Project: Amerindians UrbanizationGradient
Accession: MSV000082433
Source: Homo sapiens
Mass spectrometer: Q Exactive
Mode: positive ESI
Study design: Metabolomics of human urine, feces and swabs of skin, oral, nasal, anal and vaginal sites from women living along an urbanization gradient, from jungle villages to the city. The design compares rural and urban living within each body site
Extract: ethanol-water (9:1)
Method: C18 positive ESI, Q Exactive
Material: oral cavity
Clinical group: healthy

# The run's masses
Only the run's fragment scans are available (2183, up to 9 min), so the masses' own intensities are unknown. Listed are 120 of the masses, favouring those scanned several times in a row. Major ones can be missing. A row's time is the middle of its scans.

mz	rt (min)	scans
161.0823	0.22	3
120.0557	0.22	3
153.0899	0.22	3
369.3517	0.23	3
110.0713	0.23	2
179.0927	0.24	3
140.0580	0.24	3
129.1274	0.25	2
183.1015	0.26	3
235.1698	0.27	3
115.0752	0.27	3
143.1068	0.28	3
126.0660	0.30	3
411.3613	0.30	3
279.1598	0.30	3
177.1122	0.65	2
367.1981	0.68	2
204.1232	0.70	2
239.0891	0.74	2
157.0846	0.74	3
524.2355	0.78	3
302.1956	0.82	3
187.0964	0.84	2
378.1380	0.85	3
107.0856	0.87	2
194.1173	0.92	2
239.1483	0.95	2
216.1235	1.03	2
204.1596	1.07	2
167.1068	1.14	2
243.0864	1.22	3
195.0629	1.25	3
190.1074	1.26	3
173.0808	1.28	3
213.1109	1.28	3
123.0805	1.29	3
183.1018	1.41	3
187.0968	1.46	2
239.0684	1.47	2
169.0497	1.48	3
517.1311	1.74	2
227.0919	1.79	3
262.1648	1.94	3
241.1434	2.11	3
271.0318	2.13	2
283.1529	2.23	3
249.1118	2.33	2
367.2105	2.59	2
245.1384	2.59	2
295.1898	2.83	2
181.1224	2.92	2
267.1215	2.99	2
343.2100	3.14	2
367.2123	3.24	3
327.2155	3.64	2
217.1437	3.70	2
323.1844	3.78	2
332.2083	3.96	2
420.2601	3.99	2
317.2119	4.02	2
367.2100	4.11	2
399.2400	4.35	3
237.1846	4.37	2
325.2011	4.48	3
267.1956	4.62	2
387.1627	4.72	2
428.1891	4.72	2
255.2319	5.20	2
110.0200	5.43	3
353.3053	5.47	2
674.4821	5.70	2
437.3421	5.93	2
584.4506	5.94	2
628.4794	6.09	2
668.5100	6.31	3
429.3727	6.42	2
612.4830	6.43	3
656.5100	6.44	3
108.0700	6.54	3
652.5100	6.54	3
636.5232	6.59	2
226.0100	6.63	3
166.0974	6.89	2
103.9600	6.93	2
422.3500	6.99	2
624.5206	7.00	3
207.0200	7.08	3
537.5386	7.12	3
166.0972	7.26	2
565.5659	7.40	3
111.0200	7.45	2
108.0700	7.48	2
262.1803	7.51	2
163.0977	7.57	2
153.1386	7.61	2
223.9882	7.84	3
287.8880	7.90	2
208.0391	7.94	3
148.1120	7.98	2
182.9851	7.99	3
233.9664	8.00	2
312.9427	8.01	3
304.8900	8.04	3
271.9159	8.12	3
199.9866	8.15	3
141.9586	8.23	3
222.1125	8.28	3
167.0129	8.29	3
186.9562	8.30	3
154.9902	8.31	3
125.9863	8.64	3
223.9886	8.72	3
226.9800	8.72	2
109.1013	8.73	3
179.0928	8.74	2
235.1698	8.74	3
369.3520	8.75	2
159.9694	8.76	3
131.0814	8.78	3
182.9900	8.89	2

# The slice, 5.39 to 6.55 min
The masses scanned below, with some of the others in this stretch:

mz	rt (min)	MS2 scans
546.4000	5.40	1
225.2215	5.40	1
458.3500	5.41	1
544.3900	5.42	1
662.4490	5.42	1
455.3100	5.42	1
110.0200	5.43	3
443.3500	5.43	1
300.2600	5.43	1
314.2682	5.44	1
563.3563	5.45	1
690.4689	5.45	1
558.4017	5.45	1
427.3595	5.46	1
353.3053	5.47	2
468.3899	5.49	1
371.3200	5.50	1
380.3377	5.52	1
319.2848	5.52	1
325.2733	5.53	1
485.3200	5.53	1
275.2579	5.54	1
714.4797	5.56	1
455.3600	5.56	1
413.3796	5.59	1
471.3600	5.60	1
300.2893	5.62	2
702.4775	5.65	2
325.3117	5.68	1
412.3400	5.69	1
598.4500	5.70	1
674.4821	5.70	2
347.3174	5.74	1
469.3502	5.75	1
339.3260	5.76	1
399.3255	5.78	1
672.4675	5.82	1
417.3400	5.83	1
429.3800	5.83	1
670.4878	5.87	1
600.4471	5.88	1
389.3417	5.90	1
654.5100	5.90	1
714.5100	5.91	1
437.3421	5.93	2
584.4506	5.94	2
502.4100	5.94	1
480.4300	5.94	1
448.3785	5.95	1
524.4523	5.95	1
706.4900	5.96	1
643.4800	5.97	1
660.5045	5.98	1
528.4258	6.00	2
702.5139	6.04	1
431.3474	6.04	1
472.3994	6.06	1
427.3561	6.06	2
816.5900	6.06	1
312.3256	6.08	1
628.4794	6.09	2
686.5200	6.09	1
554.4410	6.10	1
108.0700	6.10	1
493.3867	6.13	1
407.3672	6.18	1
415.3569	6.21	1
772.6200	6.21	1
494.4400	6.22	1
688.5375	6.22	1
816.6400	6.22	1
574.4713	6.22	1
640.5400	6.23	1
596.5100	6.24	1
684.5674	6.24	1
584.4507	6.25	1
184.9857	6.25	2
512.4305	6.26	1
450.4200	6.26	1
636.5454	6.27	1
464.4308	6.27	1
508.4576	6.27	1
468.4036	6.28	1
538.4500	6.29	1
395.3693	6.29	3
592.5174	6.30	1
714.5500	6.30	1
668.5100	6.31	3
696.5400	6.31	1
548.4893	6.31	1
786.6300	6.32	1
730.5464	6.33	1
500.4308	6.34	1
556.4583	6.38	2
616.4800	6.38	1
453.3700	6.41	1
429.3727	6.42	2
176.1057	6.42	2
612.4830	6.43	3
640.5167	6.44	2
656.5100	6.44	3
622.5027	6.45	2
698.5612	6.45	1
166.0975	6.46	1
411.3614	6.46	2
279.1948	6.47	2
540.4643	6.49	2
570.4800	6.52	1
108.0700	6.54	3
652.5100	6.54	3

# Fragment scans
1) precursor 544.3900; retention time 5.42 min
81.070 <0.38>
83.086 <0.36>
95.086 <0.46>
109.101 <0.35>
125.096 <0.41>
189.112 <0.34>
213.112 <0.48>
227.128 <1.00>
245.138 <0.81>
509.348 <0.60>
Low-mass fragments fit 109.101 C8H13+, 95.086 C7H11+, 83.086 C6H11+, 81.070 C6H9+.

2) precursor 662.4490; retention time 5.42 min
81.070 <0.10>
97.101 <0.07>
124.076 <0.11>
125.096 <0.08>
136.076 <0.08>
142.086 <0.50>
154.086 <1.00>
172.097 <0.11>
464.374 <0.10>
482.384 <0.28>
Precursor loses C6H12O6 to 482.384. Low-mass fragments fit 97.101 C7H13+, 81.070 C6H9+. Tentative formulas, best first: C34H64NO11+ 0.32.

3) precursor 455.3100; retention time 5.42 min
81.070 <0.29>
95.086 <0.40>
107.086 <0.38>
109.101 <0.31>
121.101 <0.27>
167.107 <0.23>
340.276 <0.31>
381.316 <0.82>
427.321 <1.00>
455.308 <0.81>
Low-mass fragments fit 109.101 C8H13+, 107.086 C8H11+, 95.086 C7H11+, 81.070 C6H9+.

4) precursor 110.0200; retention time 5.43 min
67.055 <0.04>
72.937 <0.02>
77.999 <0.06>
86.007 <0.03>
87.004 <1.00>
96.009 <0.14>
Reads as inorganic or metal-containing ion. A better scan would help confirm this.

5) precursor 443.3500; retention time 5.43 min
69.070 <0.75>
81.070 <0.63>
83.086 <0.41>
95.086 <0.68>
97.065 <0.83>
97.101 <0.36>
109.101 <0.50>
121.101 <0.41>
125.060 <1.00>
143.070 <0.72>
Ion formula probably C29H47O3+. A better scan would help confirm this.

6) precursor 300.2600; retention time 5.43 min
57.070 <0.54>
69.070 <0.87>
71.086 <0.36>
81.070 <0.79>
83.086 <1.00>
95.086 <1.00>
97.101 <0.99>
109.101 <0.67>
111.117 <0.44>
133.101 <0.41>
Low-mass fragments fit 97.101 C7H13+, 95.086 C7H11+, 83.086 C6H11+, 81.070 C6H9+, 69.070 C5H9+.

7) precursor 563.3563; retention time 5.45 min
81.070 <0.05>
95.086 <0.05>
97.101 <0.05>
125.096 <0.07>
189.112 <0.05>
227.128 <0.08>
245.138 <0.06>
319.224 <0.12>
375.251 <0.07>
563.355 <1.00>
Ion formula probably C30H52NaO8+.

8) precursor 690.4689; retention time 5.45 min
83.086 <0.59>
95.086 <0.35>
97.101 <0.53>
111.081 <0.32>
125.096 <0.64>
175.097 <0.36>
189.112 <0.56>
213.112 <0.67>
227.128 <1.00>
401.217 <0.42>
Low-mass fragments fit 97.101 C7H13+, 95.086 C7H11+, 83.086 C6H11+. Tentative formulas, best first: C36H69NO9P+ 0.37.

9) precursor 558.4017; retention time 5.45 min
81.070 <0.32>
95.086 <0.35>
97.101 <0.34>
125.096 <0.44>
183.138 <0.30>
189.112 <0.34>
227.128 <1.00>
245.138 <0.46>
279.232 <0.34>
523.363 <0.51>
Precursor loses H2O + NH3 to 523.363. Assigned ions: 523.363 C30H51O7+, 245.138 C12H21O5+, 227.128 C12H19O4+. Ion formula probably C30H56NO8+.

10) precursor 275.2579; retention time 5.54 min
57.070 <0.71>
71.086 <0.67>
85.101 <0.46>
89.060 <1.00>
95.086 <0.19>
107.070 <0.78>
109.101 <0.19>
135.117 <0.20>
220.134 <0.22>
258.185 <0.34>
Peaks explained: 107.070 C4H11O3+, 57.070 C4H9+. C16H35O3+; most likely C16H34O3 as [M+H]+. No structure assigned.
Chance of each structure for C16H34O3 [M+H]+:
33% 2-(2-dodecoxyethoxy)ethanol, CCCCCCCCCCCCOCCOCCO
4% 3-dodecoxy-2-methoxypropan-1-ol, CCCCCCCCCCCCOCC(CO)OC
63% not listed

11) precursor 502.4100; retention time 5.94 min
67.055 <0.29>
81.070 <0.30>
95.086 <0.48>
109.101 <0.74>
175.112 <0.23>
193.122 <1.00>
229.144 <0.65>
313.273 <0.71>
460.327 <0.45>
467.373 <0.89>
Fragment formulas: 467.373 C28H51O5+, 193.122 C12H17O2+. C28H56NO6+; most likely C28H52O6 as [M+NH4]+. No structure assigned.

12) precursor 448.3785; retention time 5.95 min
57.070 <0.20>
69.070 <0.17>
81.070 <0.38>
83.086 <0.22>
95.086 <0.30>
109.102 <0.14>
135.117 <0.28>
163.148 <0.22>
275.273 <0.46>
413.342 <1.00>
Ion formula probably C28H50NO3+.

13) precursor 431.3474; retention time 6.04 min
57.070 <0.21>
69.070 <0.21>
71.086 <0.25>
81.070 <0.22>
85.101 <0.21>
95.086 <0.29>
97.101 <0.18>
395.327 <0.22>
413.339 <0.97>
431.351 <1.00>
Assigned product ions: 413.339 C23H45N2O4+, 95.086 C7H11+, 71.086 C5H11+. Ion C23H47N2O5+; neutral C23H46N2O5, RDBE 2; structure open.

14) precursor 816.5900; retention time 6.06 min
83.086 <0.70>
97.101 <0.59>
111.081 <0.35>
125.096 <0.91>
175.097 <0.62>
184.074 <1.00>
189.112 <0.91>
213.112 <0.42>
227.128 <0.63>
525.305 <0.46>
Peaks explained: 189.112 C9H17O4+, 184.074 C5H15NO4P+. Lipid: PC O-40:8 (C48H82NO7P, [M+H]+).

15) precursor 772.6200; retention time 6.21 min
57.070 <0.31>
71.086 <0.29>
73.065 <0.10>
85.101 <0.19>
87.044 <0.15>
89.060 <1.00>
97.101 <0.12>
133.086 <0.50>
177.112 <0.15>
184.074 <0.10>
Peaks explained: 89.060 C4H9O2+, 71.086 C5H11+, 57.070 C4H9+. Tentatively CCCCCCCCCCCCCCCCCCOCCOCCOCCOCCOCCOCCOCCOCCOCCOCCOCCO or a related isomer (C40H82O12, [M+NH4]+). Class: Organooxygen compounds.

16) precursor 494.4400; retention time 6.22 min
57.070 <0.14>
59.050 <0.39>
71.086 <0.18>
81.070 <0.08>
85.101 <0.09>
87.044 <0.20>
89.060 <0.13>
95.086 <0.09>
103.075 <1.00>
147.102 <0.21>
Assigned product ions: 147.102 C7H15O3+, 103.075 C5H11O2+, 59.050 C3H7O+. C27H60NO6+; most likely C27H56O6 as [M+NH4]+. No structure assigned.
Chance of each structure for C27H56O6 [M+NH4]+:
35% CCCCCCCCCCCCCCCCOCCOCCOCCOCCOCCOC
3% CCCCCCCCCCCCCCCCOCC(COCCOCCOCCOC)OC (in silico)
62% not listed

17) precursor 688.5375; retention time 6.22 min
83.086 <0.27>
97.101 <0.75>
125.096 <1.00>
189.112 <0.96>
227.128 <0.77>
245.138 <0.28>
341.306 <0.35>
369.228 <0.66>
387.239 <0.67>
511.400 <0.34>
Assigned ions: 227.128 C12H19O4+, 189.112 C9H17O4+, 97.101 C7H13+. Ion formula probably C38H74NO9+.

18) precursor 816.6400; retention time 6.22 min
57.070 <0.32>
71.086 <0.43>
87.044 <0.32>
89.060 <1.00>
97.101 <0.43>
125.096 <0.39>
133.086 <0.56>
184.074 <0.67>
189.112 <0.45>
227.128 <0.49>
Low-mass fragments fit 97.101 C7H13+, 89.060 C4H9O2+, 87.044 C4H7O2+, 71.086 C5H11+, 57.070 C4H9+.

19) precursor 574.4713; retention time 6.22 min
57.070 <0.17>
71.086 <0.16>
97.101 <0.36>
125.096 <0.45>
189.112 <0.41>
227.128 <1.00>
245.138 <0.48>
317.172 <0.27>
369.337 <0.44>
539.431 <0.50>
Ion formula probably C32H64NO7+.

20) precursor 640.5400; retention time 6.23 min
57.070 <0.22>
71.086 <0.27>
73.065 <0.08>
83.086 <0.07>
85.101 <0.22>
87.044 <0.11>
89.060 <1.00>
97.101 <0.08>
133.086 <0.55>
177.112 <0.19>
Assigned ions: 97.101 C7H13+, 87.044 C4H7O2+, 85.101 C6H13+, 73.065 C4H9O+, 71.086 C5H11+, 57.070 C4H9+. Tentatively CCCCCCCCCCCCCCCCCCOCCOCCOCCOCCOCCOCCOCCOCCO or a related isomer (C34H70O9, [M+NH4]+). Class: Organooxygen compounds.

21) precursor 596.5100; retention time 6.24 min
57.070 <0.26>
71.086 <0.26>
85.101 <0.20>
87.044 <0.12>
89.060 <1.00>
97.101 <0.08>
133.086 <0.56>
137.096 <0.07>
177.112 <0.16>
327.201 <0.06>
Fragment formulas: 71.086 C5H11+, 57.070 C4H9+. C32H70NO8+; most likely C32H66O8 as [M+NH4]+. No structure assigned.
Chance of each structure for C32H66O8 [M+NH4]+:
51% CCCCCCCCCCCCCCCCCCOCCOCCOCCOCCOCCOCCOCCO
49% not listed

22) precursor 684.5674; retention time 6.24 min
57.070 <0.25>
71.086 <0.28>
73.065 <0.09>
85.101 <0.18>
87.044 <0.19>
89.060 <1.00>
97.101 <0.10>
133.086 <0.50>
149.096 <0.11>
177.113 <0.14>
Low-mass fragments fit 89.060 C4H9O2+, 87.044 C4H7O2+, 85.101 C6H13+, 71.086 C5H11+, 57.070 C4H9+.

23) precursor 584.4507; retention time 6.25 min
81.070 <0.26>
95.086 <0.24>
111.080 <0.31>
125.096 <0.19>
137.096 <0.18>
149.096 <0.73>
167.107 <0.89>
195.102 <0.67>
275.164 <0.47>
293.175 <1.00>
Fragment formulas: 293.175 C17H25O4+, 167.107 C10H15O2+. Ion formula probably C33H62NO7+.

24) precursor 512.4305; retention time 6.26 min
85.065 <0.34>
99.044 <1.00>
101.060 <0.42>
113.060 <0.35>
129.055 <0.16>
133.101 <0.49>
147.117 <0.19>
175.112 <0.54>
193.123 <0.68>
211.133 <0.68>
Fragments: 211.133 C12H19O3+, 193.123 C12H17O2+, 99.044 C5H7O2+. C30H58NO5+; most likely C30H54O5 as [M+NH4]+. No structure assigned.

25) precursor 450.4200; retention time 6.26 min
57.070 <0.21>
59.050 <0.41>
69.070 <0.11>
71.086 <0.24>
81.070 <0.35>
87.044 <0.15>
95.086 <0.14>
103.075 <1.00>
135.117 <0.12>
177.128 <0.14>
Low-mass fragments fit 87.044 C4H7O2+, 81.070 C6H9+, 71.086 C5H11+, 59.050 C3H7O+, 57.070 C4H9+.

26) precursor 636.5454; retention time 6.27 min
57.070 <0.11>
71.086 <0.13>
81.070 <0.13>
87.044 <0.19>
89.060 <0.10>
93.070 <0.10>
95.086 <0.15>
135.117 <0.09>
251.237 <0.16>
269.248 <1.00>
Low-mass fragments fit 95.086 C7H11+, 87.044 C4H7O2+, 81.070 C6H9+, 71.086 C5H11+, 57.070 C4H9+.

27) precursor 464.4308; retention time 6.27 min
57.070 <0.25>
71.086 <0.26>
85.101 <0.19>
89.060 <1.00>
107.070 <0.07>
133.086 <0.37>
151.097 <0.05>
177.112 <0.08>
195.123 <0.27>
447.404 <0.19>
Precursor loses NH3 to 447.404. Fragments: 447.404 C26H55O5+, 195.123 C8H19O5+, 71.086 C5H11+, 57.070 C4H9+. Tentatively 2-[2-[2-(2-octadecoxyethoxy)ethoxy]ethoxy]ethanol, CCCCCCCCCCCCCCCCCCOCCOCCOCCOCCO or a related isomer (C26H54O5, [M+NH4]+). Class: Organooxygen compounds.

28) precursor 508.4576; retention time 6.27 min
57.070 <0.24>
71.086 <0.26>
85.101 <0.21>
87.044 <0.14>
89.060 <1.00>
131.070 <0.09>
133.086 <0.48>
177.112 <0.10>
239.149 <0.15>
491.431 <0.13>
Precursor loses NH3 to 491.431. Fragments: 71.086 C5H11+, 57.070 C4H9+. Ion formula probably C28H62NO6+.
Chance of each structure for C28H58O6 [M+NH4]+:
28% 2-[2-[2-[2-(2-octadecoxyethoxy)ethoxy]ethoxy]ethoxy]ethanol, CCCCCCCCCCCCCCCCCCOCCOCCOCCOCCOCCO
72% not listed

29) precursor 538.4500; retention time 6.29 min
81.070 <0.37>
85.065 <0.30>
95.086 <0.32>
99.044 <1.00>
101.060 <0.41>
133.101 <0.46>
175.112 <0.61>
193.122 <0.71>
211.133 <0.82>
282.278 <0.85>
Ion formula probably C32H60NO5+. A better scan would help confirm this.

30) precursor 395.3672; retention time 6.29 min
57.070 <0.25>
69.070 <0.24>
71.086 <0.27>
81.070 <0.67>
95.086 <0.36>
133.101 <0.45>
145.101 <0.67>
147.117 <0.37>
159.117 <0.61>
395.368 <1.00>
Fragments: 145.101 C11H13+, 81.070 C6H9+. C29H47+; most likely C29H50O2 as [M+H-2H2O]+. No structure assigned.

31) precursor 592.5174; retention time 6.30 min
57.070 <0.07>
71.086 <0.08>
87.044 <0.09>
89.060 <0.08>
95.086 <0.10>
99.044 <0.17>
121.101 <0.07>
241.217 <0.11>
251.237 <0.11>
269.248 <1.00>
Ion formula probably C33H70NO7+. This ion alone may not settle the call.

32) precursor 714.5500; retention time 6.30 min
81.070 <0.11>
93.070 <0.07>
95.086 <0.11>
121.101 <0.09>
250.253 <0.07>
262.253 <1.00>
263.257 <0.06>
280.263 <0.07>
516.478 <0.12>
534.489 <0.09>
Fragment formulas: 534.489 C34H64NO3+, 516.478 C34H62NO2+, 262.253 C18H32N+, 95.086 C7H11+, 93.070 C7H9+, 81.070 C6H9+. Tentatively the lipid HexCer 34:2;O3 (C40H75NO9, [M+H]+).

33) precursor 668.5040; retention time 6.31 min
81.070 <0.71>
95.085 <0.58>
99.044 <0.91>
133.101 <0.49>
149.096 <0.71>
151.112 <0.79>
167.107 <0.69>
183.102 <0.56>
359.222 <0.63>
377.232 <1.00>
Ion formula probably C36H71NNaO8+. This ion alone may not settle the call.

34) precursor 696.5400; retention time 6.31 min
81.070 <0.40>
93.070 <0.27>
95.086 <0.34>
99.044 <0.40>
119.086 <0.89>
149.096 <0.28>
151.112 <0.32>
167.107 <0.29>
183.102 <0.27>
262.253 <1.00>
Ion formula probably C40H74NO8+. A better scan would help confirm this.

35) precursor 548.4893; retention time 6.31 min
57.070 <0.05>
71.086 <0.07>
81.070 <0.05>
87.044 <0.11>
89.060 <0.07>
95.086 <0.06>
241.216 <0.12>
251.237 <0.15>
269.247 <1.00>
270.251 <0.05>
Tentative formulas, best first: C31H66NO6+ 0.60. Top candidate: [M+NH4]+ of C31H62O6. Under C31H66NO6+: fragment formulas: 269.247 C17H33O2+, 251.237 C17H31O+, 241.216 C15H29O2+, 87.044 C4H7O2+.

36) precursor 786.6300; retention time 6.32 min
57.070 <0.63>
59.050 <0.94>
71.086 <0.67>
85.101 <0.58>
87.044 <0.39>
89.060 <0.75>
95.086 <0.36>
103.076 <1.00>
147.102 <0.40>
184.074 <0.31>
Low-mass fragments fit 89.060 C4H9O2+, 85.101 C6H13+, 71.086 C5H11+, 59.050 C3H7O+, 57.070 C4H9+.

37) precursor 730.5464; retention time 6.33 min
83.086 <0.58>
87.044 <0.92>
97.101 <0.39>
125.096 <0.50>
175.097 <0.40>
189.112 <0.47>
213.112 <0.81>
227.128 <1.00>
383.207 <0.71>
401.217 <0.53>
Tentative formulas, best first: C40H76NO10+ 0.59. Under C40H76NO10+: peaks explained: 383.207 C20H31O7+, 227.128 C12H19O4+, 213.112 C11H17O4+, 87.044 C4H7O2+.

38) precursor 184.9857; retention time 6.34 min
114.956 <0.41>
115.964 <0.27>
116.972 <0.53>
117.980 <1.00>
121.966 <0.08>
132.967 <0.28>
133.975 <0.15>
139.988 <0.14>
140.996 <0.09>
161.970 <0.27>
Reads as inorganic or metal-containing ion.

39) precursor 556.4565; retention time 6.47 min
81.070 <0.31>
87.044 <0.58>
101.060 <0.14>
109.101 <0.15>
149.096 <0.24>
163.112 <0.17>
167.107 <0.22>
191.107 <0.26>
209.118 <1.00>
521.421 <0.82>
Precursor loses H2O + NH3 to 521.421. Peaks explained: 521.421 C32H57O5+, 209.118 C12H17O3+, 191.107 C12H15O2+, 149.096 C10H13O+, 87.044 C4H7O2+, 81.070 C6H9+. C32H62NO6+; most likely C32H58O6 as [M+NH4]+. No structure assigned.

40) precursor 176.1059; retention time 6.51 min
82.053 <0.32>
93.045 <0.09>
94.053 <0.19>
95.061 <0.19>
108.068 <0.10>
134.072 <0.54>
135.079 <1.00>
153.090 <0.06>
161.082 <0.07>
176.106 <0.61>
Ion formula probably C11H14NO+. The call may need more than this one scan.

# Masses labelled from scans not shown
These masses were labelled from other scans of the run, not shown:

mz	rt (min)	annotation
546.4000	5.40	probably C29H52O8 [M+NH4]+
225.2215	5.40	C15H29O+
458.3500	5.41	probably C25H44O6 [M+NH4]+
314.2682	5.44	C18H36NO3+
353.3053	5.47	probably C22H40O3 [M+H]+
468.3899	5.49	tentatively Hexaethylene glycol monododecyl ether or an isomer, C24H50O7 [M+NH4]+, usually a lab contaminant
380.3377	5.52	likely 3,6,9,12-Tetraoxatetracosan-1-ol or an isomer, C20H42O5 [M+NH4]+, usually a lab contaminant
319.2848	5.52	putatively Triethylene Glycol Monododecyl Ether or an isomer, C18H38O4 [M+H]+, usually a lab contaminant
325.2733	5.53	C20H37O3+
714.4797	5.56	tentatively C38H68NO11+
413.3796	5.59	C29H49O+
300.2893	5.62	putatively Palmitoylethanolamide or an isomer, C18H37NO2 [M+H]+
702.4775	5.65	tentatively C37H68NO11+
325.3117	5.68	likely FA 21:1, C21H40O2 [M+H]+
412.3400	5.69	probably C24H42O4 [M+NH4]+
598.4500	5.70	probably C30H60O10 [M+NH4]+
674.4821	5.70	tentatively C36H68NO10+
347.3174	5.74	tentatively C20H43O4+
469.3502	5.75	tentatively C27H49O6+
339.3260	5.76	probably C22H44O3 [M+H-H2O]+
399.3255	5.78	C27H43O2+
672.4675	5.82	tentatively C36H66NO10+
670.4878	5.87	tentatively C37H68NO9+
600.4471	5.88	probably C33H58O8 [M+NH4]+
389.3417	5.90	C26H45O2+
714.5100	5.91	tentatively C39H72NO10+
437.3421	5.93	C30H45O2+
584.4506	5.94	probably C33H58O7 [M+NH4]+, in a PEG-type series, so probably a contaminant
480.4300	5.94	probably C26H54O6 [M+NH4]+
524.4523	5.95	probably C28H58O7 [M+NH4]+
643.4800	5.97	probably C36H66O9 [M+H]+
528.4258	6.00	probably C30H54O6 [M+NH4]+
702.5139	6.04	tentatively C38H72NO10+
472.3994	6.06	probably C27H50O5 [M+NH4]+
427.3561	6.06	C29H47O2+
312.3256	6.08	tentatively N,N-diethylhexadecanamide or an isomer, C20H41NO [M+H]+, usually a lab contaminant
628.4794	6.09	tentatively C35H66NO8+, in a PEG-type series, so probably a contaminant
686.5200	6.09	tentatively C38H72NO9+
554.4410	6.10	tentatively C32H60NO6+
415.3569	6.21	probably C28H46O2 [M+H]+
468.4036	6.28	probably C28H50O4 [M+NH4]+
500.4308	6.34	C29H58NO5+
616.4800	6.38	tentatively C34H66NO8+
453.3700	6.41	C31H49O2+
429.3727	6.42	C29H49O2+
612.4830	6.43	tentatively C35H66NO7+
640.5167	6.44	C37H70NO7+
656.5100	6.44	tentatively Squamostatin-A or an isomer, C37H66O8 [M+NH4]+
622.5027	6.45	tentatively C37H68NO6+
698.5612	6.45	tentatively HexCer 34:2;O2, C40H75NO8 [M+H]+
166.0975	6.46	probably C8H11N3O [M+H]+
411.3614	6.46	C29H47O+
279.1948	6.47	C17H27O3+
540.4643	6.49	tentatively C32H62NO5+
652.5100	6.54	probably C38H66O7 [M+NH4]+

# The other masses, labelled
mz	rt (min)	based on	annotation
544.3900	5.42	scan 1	not assigned
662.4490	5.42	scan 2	not assigned
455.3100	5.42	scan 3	not assigned
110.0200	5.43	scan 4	probably an inorganic or metal-containing ion
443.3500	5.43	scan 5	tentatively C29H47O3+
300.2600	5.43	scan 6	not assigned
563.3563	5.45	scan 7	tentatively C30H52NaO8+
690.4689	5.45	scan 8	not assigned
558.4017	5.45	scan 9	tentatively C30H56NO8+
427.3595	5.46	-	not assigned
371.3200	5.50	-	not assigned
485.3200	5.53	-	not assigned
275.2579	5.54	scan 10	probably C16H34O3 [M+H]+
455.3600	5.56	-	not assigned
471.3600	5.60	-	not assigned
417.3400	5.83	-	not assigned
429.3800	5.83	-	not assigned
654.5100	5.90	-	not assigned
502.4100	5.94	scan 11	probably C28H52O6 [M+NH4]+
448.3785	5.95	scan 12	tentatively C28H50NO3+
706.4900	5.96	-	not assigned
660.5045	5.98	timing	probably [M+NH4]+ of the molecule that gives 643.4800 (C36H66O9)
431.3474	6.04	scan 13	C23H47N2O5+
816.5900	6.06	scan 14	PC O-40:8, C48H82NO7P [M+H]+
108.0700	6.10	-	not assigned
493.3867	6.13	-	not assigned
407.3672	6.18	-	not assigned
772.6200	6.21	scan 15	tentatively CCCCCCCCCCCCCCCCCCOCCOCCOCCOCCOCCOCCOCCOCCOCCOCCOCCO or an isomer, C40H82O12 [M+NH4]+, usually a lab contaminant
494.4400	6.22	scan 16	probably C27H56O6 [M+NH4]+
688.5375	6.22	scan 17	tentatively C38H74NO9+
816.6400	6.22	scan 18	not assigned
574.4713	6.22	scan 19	tentatively C32H64NO7+
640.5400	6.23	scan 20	tentatively CCCCCCCCCCCCCCCCCCOCCOCCOCCOCCOCCOCCOCCOCCO or an isomer, C34H70O9 [M+NH4]+, usually a lab contaminant
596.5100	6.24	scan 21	probably C32H66O8 [M+NH4]+
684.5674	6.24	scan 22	not assigned
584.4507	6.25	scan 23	tentatively C33H62NO7+, in a PEG-type series, so probably a contaminant
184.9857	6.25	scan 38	probably an inorganic or metal-containing ion
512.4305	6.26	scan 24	probably C30H54O5 [M+NH4]+
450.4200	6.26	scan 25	not assigned
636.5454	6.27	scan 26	not assigned
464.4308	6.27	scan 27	tentatively 2-[2-[2-(2-octadecoxyethoxy)ethoxy]ethoxy]ethanol or an isomer, C26H54O5 [M+NH4]+, usually a lab contaminant
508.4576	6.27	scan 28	tentatively C28H62NO6+
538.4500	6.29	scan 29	tentatively C32H60NO5+
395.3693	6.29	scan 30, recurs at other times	probably C29H50O2 [M+H-2H2O]+ (perhaps background, or a peak's tail)
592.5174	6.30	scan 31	tentatively C33H70NO7+
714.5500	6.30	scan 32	tentatively HexCer 34:2;O3, C40H75NO9 [M+H]+
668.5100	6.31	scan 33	tentatively C36H71NNaO8+
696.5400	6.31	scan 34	tentatively C40H74NO8+
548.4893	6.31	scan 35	not assigned
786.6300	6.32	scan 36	not assigned
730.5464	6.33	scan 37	not assigned
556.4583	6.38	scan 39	probably C32H58O6 [M+NH4]+
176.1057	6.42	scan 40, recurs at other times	tentatively C11H14NO+ (perhaps background, or a peak's tail)
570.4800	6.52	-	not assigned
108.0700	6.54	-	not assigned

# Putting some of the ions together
- At 5.97 min, 2 masses probably come from one molecule, C36H66O9: 643.4800 [M+H]+ and 660.5045 [M+NH4]+.